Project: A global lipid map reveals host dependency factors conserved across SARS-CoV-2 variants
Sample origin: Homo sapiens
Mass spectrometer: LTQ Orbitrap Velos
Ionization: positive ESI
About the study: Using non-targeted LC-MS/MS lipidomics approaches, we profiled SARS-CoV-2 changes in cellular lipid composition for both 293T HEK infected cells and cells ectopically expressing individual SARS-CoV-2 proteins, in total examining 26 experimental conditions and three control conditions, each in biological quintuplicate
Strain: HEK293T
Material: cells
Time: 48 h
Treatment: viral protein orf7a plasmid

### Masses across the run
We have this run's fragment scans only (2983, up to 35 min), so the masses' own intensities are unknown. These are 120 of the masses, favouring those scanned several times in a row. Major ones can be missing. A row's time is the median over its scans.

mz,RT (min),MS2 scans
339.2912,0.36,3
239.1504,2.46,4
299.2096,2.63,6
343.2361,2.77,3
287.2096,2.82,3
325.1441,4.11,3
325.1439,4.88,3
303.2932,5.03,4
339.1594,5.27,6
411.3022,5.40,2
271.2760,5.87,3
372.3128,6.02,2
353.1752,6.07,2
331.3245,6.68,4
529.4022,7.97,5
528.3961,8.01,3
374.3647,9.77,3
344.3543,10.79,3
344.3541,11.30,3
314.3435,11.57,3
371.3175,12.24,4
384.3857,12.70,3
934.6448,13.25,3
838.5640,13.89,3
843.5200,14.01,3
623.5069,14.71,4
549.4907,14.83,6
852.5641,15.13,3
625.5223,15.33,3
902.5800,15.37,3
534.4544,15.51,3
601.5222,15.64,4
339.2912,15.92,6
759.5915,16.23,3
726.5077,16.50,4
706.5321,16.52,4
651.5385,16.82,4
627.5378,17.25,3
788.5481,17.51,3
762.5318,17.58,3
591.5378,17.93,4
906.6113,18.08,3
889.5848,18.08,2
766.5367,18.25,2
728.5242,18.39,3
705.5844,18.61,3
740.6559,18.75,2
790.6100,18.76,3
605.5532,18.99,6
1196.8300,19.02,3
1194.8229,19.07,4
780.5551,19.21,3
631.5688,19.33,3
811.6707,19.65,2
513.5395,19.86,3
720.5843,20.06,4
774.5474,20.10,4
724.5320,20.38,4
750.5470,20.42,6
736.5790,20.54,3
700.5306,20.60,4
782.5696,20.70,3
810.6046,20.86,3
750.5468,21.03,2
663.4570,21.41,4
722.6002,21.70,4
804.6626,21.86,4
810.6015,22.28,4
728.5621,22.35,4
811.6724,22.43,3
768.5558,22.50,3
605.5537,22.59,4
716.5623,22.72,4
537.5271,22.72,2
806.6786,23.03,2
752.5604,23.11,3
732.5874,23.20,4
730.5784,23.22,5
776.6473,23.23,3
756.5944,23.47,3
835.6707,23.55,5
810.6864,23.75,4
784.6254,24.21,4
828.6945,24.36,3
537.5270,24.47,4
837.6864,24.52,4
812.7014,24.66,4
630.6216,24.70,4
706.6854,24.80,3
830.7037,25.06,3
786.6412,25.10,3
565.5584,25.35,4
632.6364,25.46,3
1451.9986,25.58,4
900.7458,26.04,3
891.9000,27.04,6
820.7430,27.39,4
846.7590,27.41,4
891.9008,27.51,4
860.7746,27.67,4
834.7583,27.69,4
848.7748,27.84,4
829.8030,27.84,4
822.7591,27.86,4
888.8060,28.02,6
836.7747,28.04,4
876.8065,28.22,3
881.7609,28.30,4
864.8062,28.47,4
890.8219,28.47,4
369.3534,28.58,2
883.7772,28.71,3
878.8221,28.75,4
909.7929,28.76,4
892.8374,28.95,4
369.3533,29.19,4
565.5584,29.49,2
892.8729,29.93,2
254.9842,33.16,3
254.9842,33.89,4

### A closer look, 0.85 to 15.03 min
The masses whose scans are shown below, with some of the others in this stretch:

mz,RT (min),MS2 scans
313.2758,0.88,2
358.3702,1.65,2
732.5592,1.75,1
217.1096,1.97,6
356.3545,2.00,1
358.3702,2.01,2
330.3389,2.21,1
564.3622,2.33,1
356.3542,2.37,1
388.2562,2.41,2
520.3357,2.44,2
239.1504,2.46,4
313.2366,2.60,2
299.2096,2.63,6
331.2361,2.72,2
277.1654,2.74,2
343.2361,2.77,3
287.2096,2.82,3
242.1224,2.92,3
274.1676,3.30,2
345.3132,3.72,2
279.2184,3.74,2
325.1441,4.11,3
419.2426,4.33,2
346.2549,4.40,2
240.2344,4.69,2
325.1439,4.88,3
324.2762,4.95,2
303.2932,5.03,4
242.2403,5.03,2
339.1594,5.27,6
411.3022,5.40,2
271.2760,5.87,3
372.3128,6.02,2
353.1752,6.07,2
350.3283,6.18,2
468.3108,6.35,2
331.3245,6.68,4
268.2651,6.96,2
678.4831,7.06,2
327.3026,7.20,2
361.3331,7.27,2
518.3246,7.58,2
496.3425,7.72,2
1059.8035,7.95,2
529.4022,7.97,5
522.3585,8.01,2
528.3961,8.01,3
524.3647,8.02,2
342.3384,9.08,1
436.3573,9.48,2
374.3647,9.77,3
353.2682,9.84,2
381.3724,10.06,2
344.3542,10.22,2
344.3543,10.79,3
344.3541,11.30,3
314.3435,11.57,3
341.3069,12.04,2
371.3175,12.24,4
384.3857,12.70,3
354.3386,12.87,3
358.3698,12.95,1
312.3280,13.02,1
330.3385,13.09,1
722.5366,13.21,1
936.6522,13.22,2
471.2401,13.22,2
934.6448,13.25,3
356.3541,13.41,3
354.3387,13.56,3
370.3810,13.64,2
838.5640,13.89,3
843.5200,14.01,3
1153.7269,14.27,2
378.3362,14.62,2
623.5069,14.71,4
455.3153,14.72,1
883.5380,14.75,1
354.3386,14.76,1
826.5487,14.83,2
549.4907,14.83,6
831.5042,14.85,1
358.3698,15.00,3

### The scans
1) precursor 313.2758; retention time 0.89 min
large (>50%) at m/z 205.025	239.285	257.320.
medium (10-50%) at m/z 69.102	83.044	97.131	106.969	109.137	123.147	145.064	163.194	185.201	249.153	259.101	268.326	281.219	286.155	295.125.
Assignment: Tentative composition C19H37O3+. A better scan would help confirm this. Much of the strong signal is not assigned to this ion.

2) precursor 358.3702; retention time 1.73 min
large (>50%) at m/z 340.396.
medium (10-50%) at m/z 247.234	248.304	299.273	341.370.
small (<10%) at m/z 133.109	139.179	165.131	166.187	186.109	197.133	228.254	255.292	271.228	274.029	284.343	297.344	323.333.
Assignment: Tentative composition C22H48NO2+. Much of the strong signal is not assigned to this ion.

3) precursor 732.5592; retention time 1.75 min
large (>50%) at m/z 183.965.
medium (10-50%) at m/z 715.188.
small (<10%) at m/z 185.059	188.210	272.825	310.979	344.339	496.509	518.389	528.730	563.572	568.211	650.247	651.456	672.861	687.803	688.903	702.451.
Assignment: Tentative formulas, best first: C40H79NO8P+, score 0.09. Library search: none.

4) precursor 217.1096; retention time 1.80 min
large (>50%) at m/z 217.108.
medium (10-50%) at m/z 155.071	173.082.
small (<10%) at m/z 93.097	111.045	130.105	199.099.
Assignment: Losses from the precursor: H2O to 199.099. Fragments with one fitting formula: 173.082 C8H13O4+, 155.071 C8H11O3+, 111.045 C6H7O2+. No formula scored well. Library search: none.

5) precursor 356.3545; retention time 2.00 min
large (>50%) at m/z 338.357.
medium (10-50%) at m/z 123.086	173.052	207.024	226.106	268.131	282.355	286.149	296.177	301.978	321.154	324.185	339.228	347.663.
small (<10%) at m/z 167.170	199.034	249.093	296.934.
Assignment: Tentative composition C22H46NO2+. A better scan would help confirm this. Much of the strong signal is not assigned to this ion.

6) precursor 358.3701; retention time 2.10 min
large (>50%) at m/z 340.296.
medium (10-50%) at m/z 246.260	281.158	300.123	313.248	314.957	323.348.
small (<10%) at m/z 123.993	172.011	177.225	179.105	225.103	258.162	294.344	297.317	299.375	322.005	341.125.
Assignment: Tentative composition C22H48NO2+. Much of the strong signal is not assigned to this ion.

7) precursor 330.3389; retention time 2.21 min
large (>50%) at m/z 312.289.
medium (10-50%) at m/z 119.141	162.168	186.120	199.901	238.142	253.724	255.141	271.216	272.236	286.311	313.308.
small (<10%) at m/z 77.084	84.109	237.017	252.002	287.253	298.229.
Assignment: Tentative composition C20H44NO2+. A better scan would help confirm this. Much of the strong signal is not assigned to this ion.

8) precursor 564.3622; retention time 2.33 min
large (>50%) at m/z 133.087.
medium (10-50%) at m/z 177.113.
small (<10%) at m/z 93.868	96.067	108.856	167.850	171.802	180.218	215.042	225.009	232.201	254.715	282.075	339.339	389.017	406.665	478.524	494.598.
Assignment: Fragment formulas: 177.113 C8H17O4+, 133.087 C6H13O3+. [M+NH4]+ of C24H50O13, probably dodecaethylene glycol, OCCOCCOCCOCCOCCOCCOCCOCCOCCOCCOCCOCCO.
Possible structures for C24H50O13 [M+NH4]+ (probability): dodecaethylene glycol, OCCOCCOCCOCCOCCOCCOCCOCCOCCOCCOCCOCCO, p=0.77 | OCCOCCOCCOCCOCCOCCCCOCCOCCOCCOCCOCCOO, p=0.05 | something else, p=0.18

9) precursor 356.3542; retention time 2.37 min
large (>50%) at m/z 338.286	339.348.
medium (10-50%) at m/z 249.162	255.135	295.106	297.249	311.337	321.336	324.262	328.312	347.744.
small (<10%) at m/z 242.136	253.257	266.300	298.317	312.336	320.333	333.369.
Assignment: Tentative composition C22H46NO2+. Much of the strong signal is not assigned to this ion.

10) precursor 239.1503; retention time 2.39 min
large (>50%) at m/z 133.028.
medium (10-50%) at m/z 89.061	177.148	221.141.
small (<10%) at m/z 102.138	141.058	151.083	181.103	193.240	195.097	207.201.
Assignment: Losses from the precursor: H2O to 221.141. Ion formula C10H23O6+; adduct and structure open. A better scan would help confirm this. Much of the strong signal is not assigned to this ion.

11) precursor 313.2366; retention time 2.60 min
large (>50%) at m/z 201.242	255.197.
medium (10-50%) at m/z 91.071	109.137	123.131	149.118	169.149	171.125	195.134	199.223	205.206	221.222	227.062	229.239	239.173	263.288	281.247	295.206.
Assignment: Fragments with one fitting formula: 171.125 C7H15N4O+, 149.118 C7H17O3+. No formula scored well. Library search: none.

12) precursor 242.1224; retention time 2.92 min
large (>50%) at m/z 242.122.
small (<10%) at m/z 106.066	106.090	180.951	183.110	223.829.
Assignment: Tentative composition C12H20NO2S+.

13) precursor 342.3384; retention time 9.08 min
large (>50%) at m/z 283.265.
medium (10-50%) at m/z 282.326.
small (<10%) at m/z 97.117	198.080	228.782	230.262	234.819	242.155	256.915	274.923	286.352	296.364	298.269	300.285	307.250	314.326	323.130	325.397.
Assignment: Ion formula C21H44NO2+; adduct and structure open.

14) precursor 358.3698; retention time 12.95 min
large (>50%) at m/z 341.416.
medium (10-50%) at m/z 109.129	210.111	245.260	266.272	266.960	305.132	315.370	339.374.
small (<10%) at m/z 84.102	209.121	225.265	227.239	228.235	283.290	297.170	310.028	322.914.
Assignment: Ion formula C22H48NO2+; adduct and structure open.

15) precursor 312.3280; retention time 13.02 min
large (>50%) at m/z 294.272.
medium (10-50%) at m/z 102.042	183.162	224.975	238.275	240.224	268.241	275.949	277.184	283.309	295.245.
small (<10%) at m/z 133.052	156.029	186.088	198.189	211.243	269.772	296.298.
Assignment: Tentative composition C20H42NO+. Another ion of the same compound would help confirm this. Much of the strong signal is not assigned to this ion.

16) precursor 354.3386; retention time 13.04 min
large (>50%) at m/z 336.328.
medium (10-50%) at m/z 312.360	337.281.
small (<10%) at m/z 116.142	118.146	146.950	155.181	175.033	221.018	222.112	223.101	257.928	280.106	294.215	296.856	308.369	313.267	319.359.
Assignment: Losses from the precursor: H2O to 336.328. Likely formula C22H43NO2 ([M+H]+, ion C22H44NO2+).

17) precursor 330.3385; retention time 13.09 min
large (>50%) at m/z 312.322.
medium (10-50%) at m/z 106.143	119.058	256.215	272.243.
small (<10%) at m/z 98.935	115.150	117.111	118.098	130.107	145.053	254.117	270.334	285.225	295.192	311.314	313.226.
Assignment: Tentative composition C20H44NO2+. A better scan would help confirm this. Much of the strong signal is not assigned to this ion.

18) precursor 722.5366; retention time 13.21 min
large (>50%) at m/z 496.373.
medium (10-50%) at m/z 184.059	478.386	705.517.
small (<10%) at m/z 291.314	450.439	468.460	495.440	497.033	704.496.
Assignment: Tentative composition C38H77NO9P+. A better scan would help confirm this.

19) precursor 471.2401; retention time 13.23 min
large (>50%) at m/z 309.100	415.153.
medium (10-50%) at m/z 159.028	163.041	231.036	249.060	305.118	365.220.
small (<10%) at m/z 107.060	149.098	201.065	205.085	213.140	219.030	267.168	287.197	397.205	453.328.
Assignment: Ion formula C27H35O7+; adduct and structure open. A better scan would help confirm this. Much of the strong signal is not assigned to this ion.

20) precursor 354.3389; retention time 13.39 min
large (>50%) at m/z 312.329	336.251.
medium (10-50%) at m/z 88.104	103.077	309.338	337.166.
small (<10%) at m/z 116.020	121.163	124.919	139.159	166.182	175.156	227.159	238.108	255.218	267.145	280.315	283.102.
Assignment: Losses from the precursor: C2H2O to 312.329. Tentative composition C22H44NO2+. A better scan would help confirm this. Much of the strong signal is not assigned to this ion.

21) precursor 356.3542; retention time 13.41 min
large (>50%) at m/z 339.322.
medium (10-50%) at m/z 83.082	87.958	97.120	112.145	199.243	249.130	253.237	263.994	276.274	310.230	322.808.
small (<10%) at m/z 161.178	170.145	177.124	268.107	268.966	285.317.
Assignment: Ion formula C22H46NO2+; adduct and structure open.

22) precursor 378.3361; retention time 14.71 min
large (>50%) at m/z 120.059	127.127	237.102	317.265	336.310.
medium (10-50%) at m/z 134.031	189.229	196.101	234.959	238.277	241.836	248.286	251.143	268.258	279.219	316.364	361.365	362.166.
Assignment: Ion formula C22H45NNaO2+; adduct and structure open. Another ion of the same compound would help confirm this. Much of the strong signal is not assigned to this ion.

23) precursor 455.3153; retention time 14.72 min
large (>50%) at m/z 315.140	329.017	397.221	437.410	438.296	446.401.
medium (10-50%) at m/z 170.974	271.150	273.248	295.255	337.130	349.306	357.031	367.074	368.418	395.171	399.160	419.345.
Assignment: Tentative composition C27H44NaO4+. Another ion of the same compound would help confirm this. Much of the strong signal is not assigned to this ion.

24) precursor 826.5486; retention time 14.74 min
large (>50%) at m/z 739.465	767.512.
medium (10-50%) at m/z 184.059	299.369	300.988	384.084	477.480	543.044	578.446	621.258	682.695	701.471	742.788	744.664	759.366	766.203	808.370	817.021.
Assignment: Tentative composition C41H81NO13P+. Another ion of the same compound would help confirm this.

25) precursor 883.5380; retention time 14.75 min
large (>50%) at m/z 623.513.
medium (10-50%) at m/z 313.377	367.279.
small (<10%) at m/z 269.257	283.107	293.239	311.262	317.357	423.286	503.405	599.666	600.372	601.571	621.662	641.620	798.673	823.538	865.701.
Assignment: Likely the lipid PI 38:6 (C47H79O13P, [M+H]+).

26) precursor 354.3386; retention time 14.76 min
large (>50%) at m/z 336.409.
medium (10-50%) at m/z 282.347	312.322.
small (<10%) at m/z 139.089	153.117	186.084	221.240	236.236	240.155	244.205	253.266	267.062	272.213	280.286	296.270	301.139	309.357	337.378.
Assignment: Tentative composition C22H44NO2+. Much of the strong signal is not assigned to this ion.

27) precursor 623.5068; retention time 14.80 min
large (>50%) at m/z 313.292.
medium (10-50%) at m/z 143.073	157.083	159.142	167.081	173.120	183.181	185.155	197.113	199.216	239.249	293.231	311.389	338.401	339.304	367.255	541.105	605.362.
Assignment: Ion formula C41H67O4+; adduct and structure open. A better scan would help confirm this. Much of the strong signal is not assigned to this ion.

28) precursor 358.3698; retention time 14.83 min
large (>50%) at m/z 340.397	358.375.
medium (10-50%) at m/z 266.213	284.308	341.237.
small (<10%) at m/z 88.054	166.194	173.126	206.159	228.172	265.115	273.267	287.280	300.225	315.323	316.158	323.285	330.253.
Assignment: Tentative composition C22H48NO2+.

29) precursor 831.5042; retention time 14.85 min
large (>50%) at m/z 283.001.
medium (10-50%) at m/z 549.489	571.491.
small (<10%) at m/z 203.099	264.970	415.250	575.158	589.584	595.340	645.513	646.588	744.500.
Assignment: Likely formula C41H77O13P ([M+Na]+, ion C41H77NaO13P+). A better scan would help confirm this.

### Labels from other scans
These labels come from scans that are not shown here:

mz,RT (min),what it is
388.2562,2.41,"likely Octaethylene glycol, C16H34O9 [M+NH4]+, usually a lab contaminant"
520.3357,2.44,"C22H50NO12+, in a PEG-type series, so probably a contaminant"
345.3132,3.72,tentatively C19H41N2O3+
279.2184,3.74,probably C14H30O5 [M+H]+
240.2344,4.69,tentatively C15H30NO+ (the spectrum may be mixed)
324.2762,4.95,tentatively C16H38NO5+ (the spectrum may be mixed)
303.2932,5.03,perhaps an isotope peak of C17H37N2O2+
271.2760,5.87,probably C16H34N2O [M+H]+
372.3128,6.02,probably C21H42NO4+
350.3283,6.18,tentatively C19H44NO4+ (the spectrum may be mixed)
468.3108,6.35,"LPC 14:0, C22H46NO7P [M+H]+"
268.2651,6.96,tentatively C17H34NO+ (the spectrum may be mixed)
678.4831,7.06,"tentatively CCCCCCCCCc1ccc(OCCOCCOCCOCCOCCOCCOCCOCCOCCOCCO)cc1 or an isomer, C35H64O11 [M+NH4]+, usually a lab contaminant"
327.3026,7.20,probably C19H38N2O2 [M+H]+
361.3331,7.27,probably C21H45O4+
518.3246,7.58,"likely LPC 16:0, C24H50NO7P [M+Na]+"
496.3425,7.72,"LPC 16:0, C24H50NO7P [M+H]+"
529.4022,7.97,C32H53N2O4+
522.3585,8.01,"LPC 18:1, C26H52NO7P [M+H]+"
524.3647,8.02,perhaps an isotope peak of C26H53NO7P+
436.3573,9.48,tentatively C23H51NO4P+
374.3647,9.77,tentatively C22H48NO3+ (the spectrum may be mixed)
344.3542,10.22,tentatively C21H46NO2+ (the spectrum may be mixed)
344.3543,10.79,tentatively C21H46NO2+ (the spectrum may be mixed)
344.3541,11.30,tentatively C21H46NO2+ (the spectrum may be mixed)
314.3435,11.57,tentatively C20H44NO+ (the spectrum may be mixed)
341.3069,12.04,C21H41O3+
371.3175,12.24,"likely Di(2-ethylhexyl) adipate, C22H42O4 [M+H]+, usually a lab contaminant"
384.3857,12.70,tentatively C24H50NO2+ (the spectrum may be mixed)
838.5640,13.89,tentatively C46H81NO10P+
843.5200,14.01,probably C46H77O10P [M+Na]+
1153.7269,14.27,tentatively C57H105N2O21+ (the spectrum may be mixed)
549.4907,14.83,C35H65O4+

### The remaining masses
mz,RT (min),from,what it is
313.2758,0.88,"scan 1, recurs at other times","tentatively C19H37O3+ (the spectrum may be mixed) (perhaps background, or a peak's tail)"
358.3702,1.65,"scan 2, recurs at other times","tentatively C22H48NO2+ (the spectrum may be mixed) (perhaps background, or a peak's tail)"
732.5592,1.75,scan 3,unlabelled
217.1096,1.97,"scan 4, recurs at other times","unlabelled (perhaps background, or a peak's tail)"
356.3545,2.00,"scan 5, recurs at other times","tentatively C22H46NO2+ (the spectrum may be mixed) (perhaps background, or a peak's tail)"
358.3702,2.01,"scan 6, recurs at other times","tentatively C22H48NO2+ (the spectrum may be mixed) (perhaps background, or a peak's tail)"
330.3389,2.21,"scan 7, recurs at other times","tentatively C20H44NO2+ (the spectrum may be mixed) (perhaps background, or a peak's tail)"
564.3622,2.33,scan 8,"likely dodecaethylene glycol, C24H50O13 [M+NH4]+, usually a lab contaminant"
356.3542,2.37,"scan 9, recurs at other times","tentatively C22H46NO2+ (the spectrum may be mixed) (perhaps background, or a peak's tail)"
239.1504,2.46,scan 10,probably C10H23O6+ (the spectrum may be mixed)
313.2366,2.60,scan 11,unlabelled
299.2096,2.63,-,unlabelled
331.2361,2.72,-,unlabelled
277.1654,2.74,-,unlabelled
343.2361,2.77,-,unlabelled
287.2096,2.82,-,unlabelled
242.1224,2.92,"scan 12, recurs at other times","tentatively C12H20NO2S+ (perhaps background, or a peak's tail)"
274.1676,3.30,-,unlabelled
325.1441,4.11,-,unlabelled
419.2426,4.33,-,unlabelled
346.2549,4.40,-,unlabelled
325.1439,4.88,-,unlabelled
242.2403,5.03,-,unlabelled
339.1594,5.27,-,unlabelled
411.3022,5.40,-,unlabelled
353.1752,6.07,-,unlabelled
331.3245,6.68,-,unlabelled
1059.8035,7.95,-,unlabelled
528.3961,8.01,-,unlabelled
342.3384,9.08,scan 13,C21H44NO2+
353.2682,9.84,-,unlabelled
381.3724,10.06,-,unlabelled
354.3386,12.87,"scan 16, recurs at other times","probably C22H43NO2 [M+H]+ (perhaps background, or a peak's tail)"
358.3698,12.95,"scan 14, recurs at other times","probably C22H48NO2+ (perhaps background, or a peak's tail)"
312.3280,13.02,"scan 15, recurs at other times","tentatively C20H42NO+ (the spectrum may be mixed) (perhaps background, or a peak's tail)"
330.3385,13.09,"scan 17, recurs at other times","tentatively C20H44NO2+ (the spectrum may be mixed) (perhaps background, or a peak's tail)"
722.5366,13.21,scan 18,tentatively C38H77NO9P+
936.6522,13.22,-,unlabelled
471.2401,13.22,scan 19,probably C27H35O7+ (the spectrum may be mixed)
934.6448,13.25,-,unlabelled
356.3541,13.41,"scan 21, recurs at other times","probably C22H46NO2+ (perhaps background, or a peak's tail)"
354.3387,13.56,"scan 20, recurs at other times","tentatively C22H44NO2+ (the spectrum may be mixed) (perhaps background, or a peak's tail)"
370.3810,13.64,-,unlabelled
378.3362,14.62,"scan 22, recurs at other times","probably C22H45NNaO2+ (the spectrum may be mixed) (perhaps background, or a peak's tail)"
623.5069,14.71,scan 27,probably C41H67O4+ (the spectrum may be mixed)
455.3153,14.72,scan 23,tentatively C27H44NaO4+ (the spectrum may be mixed)
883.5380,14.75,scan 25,"likely PI 38:6, C47H79O13P [M+H]+"
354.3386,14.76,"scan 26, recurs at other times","tentatively C22H44NO2+ (the spectrum may be mixed) (perhaps background, or a peak's tail)"
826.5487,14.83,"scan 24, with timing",probably [M+NH4]+ of the molecule that gives 831.5042 (C41H77O13P)
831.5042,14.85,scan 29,probably C41H77O13P [M+Na]+
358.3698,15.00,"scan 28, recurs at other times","tentatively C22H48NO2+ (perhaps background, or a peak's tail)"

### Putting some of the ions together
- At 14.85 min, 2 masses probably come from one molecule, C41H77O13P: 831.5042 [M+Na]+ and 826.5487 [M+NH4]+.